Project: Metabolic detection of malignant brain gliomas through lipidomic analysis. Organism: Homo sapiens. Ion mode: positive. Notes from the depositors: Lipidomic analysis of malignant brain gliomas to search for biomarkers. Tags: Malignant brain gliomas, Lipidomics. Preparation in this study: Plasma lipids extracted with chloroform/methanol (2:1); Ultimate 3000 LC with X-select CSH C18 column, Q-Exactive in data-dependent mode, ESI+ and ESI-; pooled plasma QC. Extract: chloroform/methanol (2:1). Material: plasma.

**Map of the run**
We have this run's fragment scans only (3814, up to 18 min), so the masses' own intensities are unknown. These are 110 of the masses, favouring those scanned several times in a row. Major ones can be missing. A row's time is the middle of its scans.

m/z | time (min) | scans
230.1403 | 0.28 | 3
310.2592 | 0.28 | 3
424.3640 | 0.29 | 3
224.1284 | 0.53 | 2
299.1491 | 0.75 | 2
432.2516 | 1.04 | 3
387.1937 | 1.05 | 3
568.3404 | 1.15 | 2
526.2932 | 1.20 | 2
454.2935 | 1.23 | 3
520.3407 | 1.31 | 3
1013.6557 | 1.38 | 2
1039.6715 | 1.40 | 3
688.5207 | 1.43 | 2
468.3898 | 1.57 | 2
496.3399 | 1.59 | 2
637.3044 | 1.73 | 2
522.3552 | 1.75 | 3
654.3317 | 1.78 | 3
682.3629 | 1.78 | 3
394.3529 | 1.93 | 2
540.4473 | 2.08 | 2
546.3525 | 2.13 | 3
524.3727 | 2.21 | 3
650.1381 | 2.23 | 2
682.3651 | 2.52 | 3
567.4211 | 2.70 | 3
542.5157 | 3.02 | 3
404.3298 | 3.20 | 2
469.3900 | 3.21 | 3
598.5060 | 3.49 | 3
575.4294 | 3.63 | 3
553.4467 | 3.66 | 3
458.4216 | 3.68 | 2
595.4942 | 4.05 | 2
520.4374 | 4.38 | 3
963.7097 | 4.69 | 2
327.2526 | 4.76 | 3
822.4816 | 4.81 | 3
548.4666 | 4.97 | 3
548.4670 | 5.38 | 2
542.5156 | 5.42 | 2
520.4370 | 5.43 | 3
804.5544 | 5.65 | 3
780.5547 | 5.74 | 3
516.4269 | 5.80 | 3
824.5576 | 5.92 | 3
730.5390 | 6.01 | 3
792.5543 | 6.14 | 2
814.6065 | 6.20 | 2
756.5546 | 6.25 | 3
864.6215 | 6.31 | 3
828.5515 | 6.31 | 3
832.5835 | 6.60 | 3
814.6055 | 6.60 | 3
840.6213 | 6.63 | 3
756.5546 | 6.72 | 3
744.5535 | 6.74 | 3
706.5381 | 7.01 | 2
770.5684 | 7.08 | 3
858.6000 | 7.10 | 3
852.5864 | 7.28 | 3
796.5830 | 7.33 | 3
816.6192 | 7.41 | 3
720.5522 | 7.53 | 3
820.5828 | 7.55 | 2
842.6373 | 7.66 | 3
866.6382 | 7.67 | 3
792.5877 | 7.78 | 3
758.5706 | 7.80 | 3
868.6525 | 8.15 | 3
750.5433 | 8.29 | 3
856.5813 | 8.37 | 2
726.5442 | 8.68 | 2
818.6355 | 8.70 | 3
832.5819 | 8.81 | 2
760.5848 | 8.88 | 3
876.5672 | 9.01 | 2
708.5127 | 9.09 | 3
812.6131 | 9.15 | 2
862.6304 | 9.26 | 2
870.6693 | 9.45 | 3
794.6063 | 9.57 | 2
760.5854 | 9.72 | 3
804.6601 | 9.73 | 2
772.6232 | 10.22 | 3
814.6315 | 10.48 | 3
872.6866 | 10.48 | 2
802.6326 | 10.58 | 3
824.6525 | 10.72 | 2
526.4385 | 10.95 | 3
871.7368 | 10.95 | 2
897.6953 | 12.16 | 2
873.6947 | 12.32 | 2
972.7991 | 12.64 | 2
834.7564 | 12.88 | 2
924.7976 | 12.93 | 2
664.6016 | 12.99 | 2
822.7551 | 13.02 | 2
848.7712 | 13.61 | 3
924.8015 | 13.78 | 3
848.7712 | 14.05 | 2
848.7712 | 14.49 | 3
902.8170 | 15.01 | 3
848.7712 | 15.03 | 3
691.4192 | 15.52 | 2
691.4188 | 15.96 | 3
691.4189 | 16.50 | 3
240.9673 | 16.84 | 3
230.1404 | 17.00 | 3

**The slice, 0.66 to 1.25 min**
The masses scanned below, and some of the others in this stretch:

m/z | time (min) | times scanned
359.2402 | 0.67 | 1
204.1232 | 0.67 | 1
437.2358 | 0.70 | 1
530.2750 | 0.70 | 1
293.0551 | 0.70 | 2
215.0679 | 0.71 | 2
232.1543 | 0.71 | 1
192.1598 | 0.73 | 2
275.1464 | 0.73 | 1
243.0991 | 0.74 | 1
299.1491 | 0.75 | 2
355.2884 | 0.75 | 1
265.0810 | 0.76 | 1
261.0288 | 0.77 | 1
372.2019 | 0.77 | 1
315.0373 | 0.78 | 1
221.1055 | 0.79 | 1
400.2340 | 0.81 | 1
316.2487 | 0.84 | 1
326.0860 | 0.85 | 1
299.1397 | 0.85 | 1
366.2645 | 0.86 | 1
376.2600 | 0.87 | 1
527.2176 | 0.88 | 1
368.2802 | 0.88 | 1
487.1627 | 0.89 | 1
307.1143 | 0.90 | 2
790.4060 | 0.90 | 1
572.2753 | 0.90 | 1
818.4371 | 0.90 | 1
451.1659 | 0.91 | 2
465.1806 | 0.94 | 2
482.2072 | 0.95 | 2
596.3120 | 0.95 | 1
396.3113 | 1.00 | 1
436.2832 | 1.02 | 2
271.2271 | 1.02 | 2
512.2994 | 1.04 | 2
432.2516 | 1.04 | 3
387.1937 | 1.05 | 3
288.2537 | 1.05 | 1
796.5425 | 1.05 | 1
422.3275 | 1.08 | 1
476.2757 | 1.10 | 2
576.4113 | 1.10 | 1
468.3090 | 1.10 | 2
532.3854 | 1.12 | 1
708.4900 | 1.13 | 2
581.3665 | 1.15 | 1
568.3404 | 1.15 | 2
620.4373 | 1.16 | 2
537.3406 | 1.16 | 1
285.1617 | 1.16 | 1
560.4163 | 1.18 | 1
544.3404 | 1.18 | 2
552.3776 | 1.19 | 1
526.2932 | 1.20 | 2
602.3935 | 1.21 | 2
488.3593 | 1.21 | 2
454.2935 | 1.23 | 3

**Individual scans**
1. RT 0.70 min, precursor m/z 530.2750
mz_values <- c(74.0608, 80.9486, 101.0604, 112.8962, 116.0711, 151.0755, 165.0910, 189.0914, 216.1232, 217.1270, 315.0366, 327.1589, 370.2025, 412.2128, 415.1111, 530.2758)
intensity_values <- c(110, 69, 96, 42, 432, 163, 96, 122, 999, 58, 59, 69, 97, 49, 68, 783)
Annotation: Likely formula C29H40NO8 ([M]+, ion C29H40NO8+). Class: Isoquinolines and derivatives.
Assigned peaks:
- 74.0608 C3H8NO+
- 101.0604 C5H9O2+
- 116.0711 C5H10NO2+
- 151.0755 C9H11O2+
- 165.0910 C10H13O2+
- 189.0914 C12H13O2+
- 216.1232 C10H18NO4+
- 327.1589 C20H23O4+
- 370.2025 C22H28NO4+
- 412.2128 C24H30NO5+
- 530.2758 C29H40NO8+ (precursor)

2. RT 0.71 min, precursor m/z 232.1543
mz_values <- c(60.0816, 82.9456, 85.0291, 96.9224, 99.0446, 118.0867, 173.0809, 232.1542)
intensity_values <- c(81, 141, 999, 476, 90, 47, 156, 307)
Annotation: Lipid: CAR 4:0 (C11H21NO4, [M+H]+).
Assigned peaks:
- 60.0816 C3H10N+
- 85.0291 C4H5O2+
- 99.0446 C5H7O2+
- 118.0867 C5H12NO2+
- 173.0809 C8H13O4+
- 232.1542 C11H22NO4+ (precursor)

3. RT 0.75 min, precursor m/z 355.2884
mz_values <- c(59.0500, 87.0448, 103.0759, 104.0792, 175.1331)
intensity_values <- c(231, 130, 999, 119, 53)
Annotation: Tentative composition C17H40NO6+. What was isolated is the M+1 isotope of that ion.

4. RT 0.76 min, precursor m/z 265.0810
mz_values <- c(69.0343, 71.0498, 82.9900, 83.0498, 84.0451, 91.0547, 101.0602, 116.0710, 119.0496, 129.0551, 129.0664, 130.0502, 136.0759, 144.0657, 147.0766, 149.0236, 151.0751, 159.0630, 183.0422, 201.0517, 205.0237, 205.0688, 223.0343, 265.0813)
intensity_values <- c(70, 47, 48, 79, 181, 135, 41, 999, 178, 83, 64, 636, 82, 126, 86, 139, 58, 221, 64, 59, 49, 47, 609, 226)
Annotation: Mass differences fit C3H6 to 223.0343. Fragments with one fitting formula: 147.0766 C5H11N2O3+, 144.0657 C6H10NO3+, 130.0502 C5H8NO3+, 129.0664 C5H9N2O2+, 116.0710 C5H10NO2+, 91.0547 C7H7+, 84.0451 C4H6NO+, 83.0498 C5H7O+, 69.0343 C4H5O+. Often a marker: 84.0451 (glutamate or glutamine fragment); isomers are possible. Ranked ion formulas (unconfirmed): C10H12F3N2O3+ 0.11. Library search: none.

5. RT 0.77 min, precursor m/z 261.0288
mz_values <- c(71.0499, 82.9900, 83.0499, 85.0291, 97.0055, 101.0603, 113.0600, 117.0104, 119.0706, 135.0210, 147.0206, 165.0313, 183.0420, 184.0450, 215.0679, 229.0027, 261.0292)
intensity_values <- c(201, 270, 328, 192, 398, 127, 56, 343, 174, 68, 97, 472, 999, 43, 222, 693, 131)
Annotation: Reads as calcium adduct ion (CaC8H13O7+).

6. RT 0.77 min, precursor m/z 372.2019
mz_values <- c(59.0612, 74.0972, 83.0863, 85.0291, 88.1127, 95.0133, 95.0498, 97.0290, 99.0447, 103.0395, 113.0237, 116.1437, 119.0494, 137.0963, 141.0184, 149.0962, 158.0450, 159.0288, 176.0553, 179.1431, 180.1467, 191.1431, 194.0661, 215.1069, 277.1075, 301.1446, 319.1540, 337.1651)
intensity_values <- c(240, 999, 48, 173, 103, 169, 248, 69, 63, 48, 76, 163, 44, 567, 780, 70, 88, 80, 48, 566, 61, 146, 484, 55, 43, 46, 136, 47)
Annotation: Composition C18H30NO7+; not identified further.
Assigned peaks:
- 83.0863 C6H11+
- 85.0291 C4H5O2+
- 95.0133 C5H3O2+
- 95.0498 C6H7O+
- 97.0290 C5H5O2+
- 99.0447 C5H7O2+
- 103.0395 C4H7O3+
- 113.0237 C5H5O3+
- 119.0494 C8H7O+
- 137.0963 C9H13O+
- 141.0184 C6H5O4+
- 149.0962 C10H13O+
- 158.0450 C6H8NO4+
- 159.0288 C6H7O5+
- 176.0553 C6H10NO5+
- 179.1431 C12H19O+
- 191.1431 C13H19O+
- 194.0661 C6H12NO6+
- 277.1075 C15H17O5+
- 301.1446 C18H21O4+
- 319.1540 C18H23O5+
- 337.1651 C18H25O6+

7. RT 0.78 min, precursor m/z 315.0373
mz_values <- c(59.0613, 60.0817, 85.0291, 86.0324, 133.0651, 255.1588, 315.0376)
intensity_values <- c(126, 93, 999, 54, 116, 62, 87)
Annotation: Tentative composition C7H18NaO8P2+. This scan alone may not settle the call.
Structure candidates for C7H18O8P2 [M+Na]+, most likely first:
- 0.23 CP(=O)(O)OCC(CO)(CO)COP(C)(=O)O
- 0.77 not listed
Assigned peaks:
- 85.0291 C4H5O2+
- 315.0376 C7H18NaO8P2+ (precursor)

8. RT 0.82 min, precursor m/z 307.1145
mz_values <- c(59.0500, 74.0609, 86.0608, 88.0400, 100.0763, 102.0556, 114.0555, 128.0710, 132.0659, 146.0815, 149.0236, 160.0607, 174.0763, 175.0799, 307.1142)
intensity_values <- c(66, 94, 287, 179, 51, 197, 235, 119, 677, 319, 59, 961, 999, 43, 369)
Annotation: Likely formula C11H18N2O8 ([M+H]+, ion C11H19N2O8+). Class: Carboxylic acids and derivatives.
Structure candidates for C11H18N2O8 [M+H]+, most likely first:
- 0.14 CC(C(=O)O)N(CCN(CC(=O)O)CC(=O)O)CC(=O)O
- 0.04 COC(=O)CN(CCN(CC(=O)O)CC(=O)O)CC(=O)O (in silico)
- 0.03 CC(CN(CC(=O)O)CC(=O)O)N(CC(=O)O)CC(=O)O
- 0.79 not listed
Assigned peaks:
- 59.0500 C3H7O+
- 74.0609 C3H8NO+
- 86.0608 C4H8NO+
- 88.0400 C3H6NO2+
- 100.0763 C5H10NO+
- 102.0556 C4H8NO2+
- 114.0555 C5H8NO2+
- 128.0710 C6H10NO2+
- 132.0659 C5H10NO3+
- 146.0815 C6H12NO3+
- 149.0236 C8H5O3+
- 160.0607 C6H10NO4+
- 174.0763 C7H12NO4+
- 307.1142 C11H19N2O8+ (precursor)

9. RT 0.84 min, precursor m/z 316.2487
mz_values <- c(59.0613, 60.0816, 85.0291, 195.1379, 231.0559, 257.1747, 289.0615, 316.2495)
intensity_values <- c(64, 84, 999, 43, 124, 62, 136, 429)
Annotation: Fragments are those of a acylcarnitine. Mass fits CAR 10:0, C17H33NO4, as [M+H]+.
Assigned peaks:
- 60.0816 C3H10N+
- 85.0291 C4H5O2+
- 257.1747 C14H25O4+
- 316.2495 C17H34NO4+ (precursor)

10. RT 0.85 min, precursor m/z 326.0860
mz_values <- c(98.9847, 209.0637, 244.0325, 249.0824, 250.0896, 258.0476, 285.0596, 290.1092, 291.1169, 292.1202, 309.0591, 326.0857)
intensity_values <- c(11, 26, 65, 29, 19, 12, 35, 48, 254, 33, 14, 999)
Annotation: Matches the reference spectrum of Midazolam. Formula C18H13ClFN3, ion [M+H]+, structure Cc1ncc2n1-c1ccc(Cl)cc1C(c1ccccc1F)=NC2.
Assigned peaks:
- 209.0637 C14H8FN+•
- 244.0325 C14H8ClFN+
- 249.0824 C16H10FN2+
- 258.0476 C15H10ClFN+
- 285.0596 C16H11ClFN2+
- 290.1092 C18H13FN3+
- 291.1169 C18H14FN3+•
- 309.0591 C18H11ClFN2+
- 326.0857 C18H14ClFN3+ (precursor)

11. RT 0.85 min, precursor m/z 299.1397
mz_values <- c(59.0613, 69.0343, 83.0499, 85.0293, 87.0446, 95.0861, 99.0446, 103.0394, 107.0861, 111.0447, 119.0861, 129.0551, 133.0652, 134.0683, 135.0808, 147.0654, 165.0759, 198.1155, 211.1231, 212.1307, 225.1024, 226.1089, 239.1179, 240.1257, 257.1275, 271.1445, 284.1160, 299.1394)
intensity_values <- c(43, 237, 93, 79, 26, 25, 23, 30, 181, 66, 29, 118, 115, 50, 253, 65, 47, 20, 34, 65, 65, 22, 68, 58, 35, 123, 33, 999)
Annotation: Ranked ion formulas (unconfirmed): C17H19N2O3+ 0.78. The first would be C17H18N2O3 as [M+H]+. Assuming C17H19N2O3+: fragments: 271.1445 C16H19N2O2+, 239.1179 C15H15N2O+, 225.1024 C14H13N2O+, 211.1231 C14H15N2+, 135.0808 C9H11O+, 133.0652 C9H9O+, 129.0551 C6H9O3+, 119.0861 C9H11+, 111.0447 C6H7O2+, 107.0861 C8H11+, 103.0394 C4H7O3+, 99.0446 C5H7O2+, 95.0861 C7H11+, 87.0446 C4H7O2+, 85.0293 C4H5O2+, 83.0499 C5H7O+, 69.0343 C4H5O+, 59.0613 C2H7N2+. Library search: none.

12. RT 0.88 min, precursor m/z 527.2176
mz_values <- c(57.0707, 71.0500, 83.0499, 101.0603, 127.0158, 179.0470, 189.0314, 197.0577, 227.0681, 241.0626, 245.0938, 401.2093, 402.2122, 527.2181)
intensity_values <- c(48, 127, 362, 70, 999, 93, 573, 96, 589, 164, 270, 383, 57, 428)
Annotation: Likely formula C22H40O10P2 ([M+H]+, ion C22H41O10P2+).
Structure candidates for C22H40O10P2 [M+H]+, most likely first:
- 0.13 COP(=O)(OC)OCC(CO)(CO)COP(=O)(OC)Oc1ccc(C(C)(C)C)cc1C(C)(C)C (in silico)
- 0.04 COP(=O)(OC)OCC(CO)(CO)COP(=O)(OC)Oc1c(C(C)(C)C)cccc1C(C)(C)C (in silico)
- 0.83 not listed
Assigned peaks:
- 57.0707 C4H9+
- 71.0500 C4H7O+
- 83.0499 C5H7O+
- 101.0603 C5H9O2+
- 127.0158 C2H8O4P+
- 179.0470 C6H12O4P+
- 189.0314 C7H10O4P+
- 197.0577 C6H14O5P+
- 227.0681 C7H16O6P+
- 241.0626 C11H14O4P+
- 245.0938 C11H18O4P+
- 401.2093 C20H34O6P+
- 527.2181 C22H41O10P2+ (precursor)

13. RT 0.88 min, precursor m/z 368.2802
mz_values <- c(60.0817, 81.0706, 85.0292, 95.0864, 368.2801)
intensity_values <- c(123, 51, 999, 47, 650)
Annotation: Composition C21H38NO4+; not identified further. Class: Fatty Acyls.
Assigned peaks:
- 60.0817 C3H10N+
- 81.0706 C6H9+
- 85.0292 C4H5O2+
- 95.0864 C7H11+
- 368.2801 C21H38NO4+ (precursor)

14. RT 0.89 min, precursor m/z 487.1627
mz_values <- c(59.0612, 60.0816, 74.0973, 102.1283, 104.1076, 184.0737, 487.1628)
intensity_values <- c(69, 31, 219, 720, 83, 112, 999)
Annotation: Fragments with one fitting formula: 104.1076 C5H14NO+, 102.1283 C6H16N+, 74.0973 C4H12N+, 59.0612 C2H7N2+. Formula: undetermined. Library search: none.

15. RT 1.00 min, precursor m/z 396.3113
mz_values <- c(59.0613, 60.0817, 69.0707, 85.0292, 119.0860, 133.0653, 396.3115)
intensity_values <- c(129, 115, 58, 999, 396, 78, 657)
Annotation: Composition C23H42NO4+; not identified further. Class: Fatty Acyls.
Assigned peaks:
- 60.0817 C3H10N+
- 69.0707 C5H9+
- 85.0292 C4H5O2+
- 119.0860 C9H11+
- 133.0653 C9H9O+
- 396.3115 C23H42NO4+ (precursor)

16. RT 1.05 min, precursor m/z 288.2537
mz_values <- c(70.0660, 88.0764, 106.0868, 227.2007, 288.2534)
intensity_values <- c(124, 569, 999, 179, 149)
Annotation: Putatively Lauryl diethanolamide (C16H33NO3, [M+H]+): CCCCCCCCCCCC(=O)N(CCO)CCO Chain, branch and double-bond positions are not determined. (Lipids and lipid-like molecules > Fatty Acyls).
Assigned peaks:
- 70.0660 C4H8N+
- 88.0764 C4H10NO+
- 106.0868 C4H12NO2+
- 227.2007 C14H27O2+
- 288.2534 C16H34NO3+ (precursor)

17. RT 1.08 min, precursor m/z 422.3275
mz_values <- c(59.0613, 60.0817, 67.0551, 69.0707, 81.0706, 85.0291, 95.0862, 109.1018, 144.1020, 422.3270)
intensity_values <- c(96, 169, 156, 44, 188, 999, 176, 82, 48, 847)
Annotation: Composition C25H44NO4+; not identified further. Class: Fatty Acyls.
Assigned peaks:
- 60.0817 C3H10N+
- 67.0551 C5H7+
- 69.0707 C5H9+
- 81.0706 C6H9+
- 85.0291 C4H5O2+
- 95.0862 C7H11+
- 109.1018 C8H13+
- 144.1020 C7H14NO2+
- 422.3270 C25H44NO4+ (precursor)

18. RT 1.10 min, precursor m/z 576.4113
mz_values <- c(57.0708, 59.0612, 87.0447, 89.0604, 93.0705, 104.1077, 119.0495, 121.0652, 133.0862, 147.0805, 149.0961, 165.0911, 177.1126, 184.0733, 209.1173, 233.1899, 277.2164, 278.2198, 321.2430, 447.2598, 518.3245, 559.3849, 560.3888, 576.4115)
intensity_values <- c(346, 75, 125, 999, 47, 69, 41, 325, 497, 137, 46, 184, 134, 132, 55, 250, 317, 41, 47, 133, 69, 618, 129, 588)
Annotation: Composition C30H58NO9+; not identified further.
Assigned peaks:
- 57.0708 C4H9+
- 87.0447 C4H7O2+
- 89.0604 C4H9O2+
- 93.0705 C7H9+
- 119.0495 C8H7O+
- 121.0652 C8H9O+
- 133.0862 C6H13O3+
- 147.0805 C10H11O+
- 149.0961 C10H13O+
- 165.0911 C10H13O2+
- 177.1126 C8H17O4+
- 209.1173 C12H17O3+
- 233.1899 C16H25O+
- 277.2164 C18H29O2+
- 447.2598 C22H39O9+
- 559.3849 C30H55O9+
- 576.4115 C30H58NO9+ (precursor)

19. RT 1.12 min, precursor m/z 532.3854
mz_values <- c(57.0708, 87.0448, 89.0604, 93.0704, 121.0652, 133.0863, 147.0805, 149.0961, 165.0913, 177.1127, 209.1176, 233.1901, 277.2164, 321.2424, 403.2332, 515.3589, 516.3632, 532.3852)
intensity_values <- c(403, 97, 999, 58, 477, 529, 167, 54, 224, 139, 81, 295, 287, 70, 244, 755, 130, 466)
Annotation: [M+NH4]+ of C28H50O8, probably CC(C)(C)CC(C)(C)c1ccc(OCCOCCOCCOCCOCCOCCOCCO)cc1. Class: Benzene and substituted derivatives.
Structure candidates for C28H50O8 [M+NH4]+, most likely first:
- 0.75 CC(C)(C)CC(C)(C)c1ccc(OCCOCCOCCOCCOCCOCCOCCO)cc1
- 0.25 not listed
Assigned peaks:
- 57.0708 C4H9+ from *C(C)(C)C
- 87.0448 C4H7O2+
- 93.0704 C7H9+
- 121.0652 C8H9O+
- 147.0805 C10H11O+
- 149.0961 C10H13O+
- 165.0913 C10H13O2+
- 209.1176 C12H17O3+
- 233.1901 C16H25O+ from *CCOc1ccc(C(C)(C)CC(C)(C)C)cc1
- 277.2164 C18H29O2+ from *CCOCCOc1ccc(C(C)(C)CC(C)(C)C)cc1
- 403.2332 C20H35O8+ from *c1ccc(OCCOCCOCCOCCOCCOCCOCCO)cc1
- 515.3589 C28H51O8+
- 532.3852 C28H54NO8+ (precursor)

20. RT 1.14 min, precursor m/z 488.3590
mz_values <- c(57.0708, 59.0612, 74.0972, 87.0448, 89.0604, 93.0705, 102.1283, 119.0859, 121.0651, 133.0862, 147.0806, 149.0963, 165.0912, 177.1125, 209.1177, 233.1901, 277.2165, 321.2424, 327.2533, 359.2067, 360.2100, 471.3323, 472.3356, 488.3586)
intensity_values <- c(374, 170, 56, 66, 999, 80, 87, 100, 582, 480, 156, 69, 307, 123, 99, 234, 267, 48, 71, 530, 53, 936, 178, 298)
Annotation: [M+NH4]+ of C26H46O7, probably CC(C)(C)CC(C)(C)c1ccc(OCCOCCOCCOCCOCCOCCO)cc1. Class: Benzene and substituted derivatives.
Structure candidates for C26H46O7 [M+NH4]+, most likely first:
- 0.77 CC(C)(C)CC(C)(C)c1ccc(OCCOCCOCCOCCOCCOCCO)cc1
- 0.23 not listed
Assigned peaks:
- 57.0708 C4H9+ from *C(C)(C)C
- 87.0448 C4H7O2+
- 93.0705 C7H9+
- 119.0859 C9H11+
- 121.0651 C8H9O+
- 147.0806 C10H11O+
- 149.0963 C10H13O+
- 165.0912 C10H13O2+
- 209.1177 C12H17O3+
- 233.1901 C16H25O+ from *CCOc1ccc(C(C)(C)CC(C)(C)C)cc1
- 327.2533 C19H35O4+
- 359.2067 C18H31O7+ from *c1ccc(OCCOCCOCCOCCOCCOCCO)cc1
- 471.3323 C26H47O7+
- 488.3586 C26H50NO7+ (precursor)

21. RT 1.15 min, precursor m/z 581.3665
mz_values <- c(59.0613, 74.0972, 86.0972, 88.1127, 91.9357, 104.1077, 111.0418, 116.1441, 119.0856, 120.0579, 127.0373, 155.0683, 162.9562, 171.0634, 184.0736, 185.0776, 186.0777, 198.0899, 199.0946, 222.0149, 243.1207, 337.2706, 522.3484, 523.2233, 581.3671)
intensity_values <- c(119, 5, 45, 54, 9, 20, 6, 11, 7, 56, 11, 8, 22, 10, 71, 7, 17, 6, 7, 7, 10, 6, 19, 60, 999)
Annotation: Fragments with one fitting formula: 119.0856 C9H11+, 116.1441 C7H18N+, 104.1077 C5H14NO+, 88.1127 C5H14N+, 86.0972 C5H12N+, 59.0613 C2H7N2+. Often a marker: 104.1077 (choline); isomers are possible. Formula: undetermined. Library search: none.

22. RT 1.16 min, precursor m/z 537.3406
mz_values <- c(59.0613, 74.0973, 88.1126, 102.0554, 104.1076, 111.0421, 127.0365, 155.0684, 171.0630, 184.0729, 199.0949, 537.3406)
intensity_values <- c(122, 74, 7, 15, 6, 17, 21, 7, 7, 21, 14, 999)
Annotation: Comes out with scan 19, and the two masses fit one molecule, C28H50O8, as [M+NH4]+ there and [M+Na]+ here. The ion is then C28H50NaO8+.

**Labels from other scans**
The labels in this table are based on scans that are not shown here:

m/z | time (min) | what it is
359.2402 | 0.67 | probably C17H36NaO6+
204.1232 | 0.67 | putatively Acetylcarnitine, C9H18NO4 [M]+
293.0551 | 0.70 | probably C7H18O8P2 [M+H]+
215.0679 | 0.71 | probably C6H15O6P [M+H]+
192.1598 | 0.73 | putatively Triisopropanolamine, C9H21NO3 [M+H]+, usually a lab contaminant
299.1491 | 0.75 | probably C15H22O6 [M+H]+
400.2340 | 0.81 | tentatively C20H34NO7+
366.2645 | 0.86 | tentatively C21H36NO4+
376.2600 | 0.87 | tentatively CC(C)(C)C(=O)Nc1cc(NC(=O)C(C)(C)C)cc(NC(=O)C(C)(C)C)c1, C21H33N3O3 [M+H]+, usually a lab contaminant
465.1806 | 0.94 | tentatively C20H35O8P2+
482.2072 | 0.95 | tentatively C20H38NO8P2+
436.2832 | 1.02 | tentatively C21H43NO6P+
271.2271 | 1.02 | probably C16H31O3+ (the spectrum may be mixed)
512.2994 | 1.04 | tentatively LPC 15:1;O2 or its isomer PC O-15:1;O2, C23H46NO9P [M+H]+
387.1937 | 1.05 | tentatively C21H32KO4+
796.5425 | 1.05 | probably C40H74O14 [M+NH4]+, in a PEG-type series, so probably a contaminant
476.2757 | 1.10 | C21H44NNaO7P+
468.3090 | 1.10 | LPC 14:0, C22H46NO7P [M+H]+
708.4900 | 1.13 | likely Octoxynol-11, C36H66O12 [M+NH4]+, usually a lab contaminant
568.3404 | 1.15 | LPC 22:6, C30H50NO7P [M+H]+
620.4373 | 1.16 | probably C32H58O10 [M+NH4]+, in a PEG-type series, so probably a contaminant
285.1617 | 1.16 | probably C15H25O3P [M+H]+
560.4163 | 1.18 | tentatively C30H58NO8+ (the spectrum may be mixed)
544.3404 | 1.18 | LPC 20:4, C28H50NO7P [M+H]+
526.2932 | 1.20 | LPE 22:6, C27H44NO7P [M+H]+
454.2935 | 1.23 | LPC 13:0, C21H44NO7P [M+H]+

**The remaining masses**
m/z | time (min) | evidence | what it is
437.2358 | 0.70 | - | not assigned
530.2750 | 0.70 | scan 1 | probably C29H40NO8 [M]+
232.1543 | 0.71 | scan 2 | CAR 4:0, C11H21NO4 [M+H]+
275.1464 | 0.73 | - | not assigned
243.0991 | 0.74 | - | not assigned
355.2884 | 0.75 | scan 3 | perhaps an isotope peak of C17H40NO6+
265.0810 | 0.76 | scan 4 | not assigned
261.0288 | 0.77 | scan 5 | probably a calcium adduct ion
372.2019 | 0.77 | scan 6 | C18H30NO7+
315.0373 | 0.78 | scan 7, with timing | probably [M+Na]+ of the molecule that gives 293.0551 (C7H18O8P2)
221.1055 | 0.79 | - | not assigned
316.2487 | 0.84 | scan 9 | CAR 10:0, C17H33NO4 [M+H]+
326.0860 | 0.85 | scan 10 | putatively Midazolam, C18H13ClFN3 [M+H]+
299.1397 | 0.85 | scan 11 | not assigned
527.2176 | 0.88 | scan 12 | probably C22H40O10P2 [M+H]+
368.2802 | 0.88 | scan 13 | C21H38NO4+
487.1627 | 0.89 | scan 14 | not assigned
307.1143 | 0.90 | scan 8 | probably C11H18N2O8 [M+H]+
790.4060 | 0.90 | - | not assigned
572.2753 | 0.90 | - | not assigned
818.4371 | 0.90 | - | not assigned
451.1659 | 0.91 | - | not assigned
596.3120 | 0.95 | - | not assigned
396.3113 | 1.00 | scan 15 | C23H42NO4+
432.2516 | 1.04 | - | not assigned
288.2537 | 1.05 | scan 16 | putatively Lauryl diethanolamide or an isomer, C16H33NO3 [M+H]+, usually a lab contaminant
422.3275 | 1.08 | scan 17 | C25H44NO4+
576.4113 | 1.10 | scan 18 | C30H58NO9+, in a PEG-type series, so probably a contaminant
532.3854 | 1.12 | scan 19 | likely CC(C)(C)CC(C)(C)c1ccc(OCCOCCOCCOCCOCCOCCOCCO)cc1, C28H50O8 [M+NH4]+, usually a lab contaminant
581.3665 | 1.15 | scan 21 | not assigned
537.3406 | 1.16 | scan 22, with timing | probably [M+Na]+ of the molecule that gives 532.3854 (C28H50O8), usually a lab contaminant
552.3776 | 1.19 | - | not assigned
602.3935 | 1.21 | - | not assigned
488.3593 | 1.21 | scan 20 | likely CC(C)(C)CC(C)(C)c1ccc(OCCOCCOCCOCCOCCOCCO)cc1, C26H46O7 [M+NH4]+, usually a lab contaminant

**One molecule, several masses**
- At 0.70 min, 2 masses probably come from one molecule, C7H18O8P2: 293.0551 [M+H]+ and 315.0373 [M+Na]+.
- At 1.12 min, 2 masses probably come from one molecule, likely CC(C)(C)CC(C)(C)c1ccc(OCCOCCOCCOCCOCCOCCOCCO)cc1 (C28H50O8), usually a lab contaminant: 532.3854 [M+NH4]+ and 537.3406 [M+Na]+.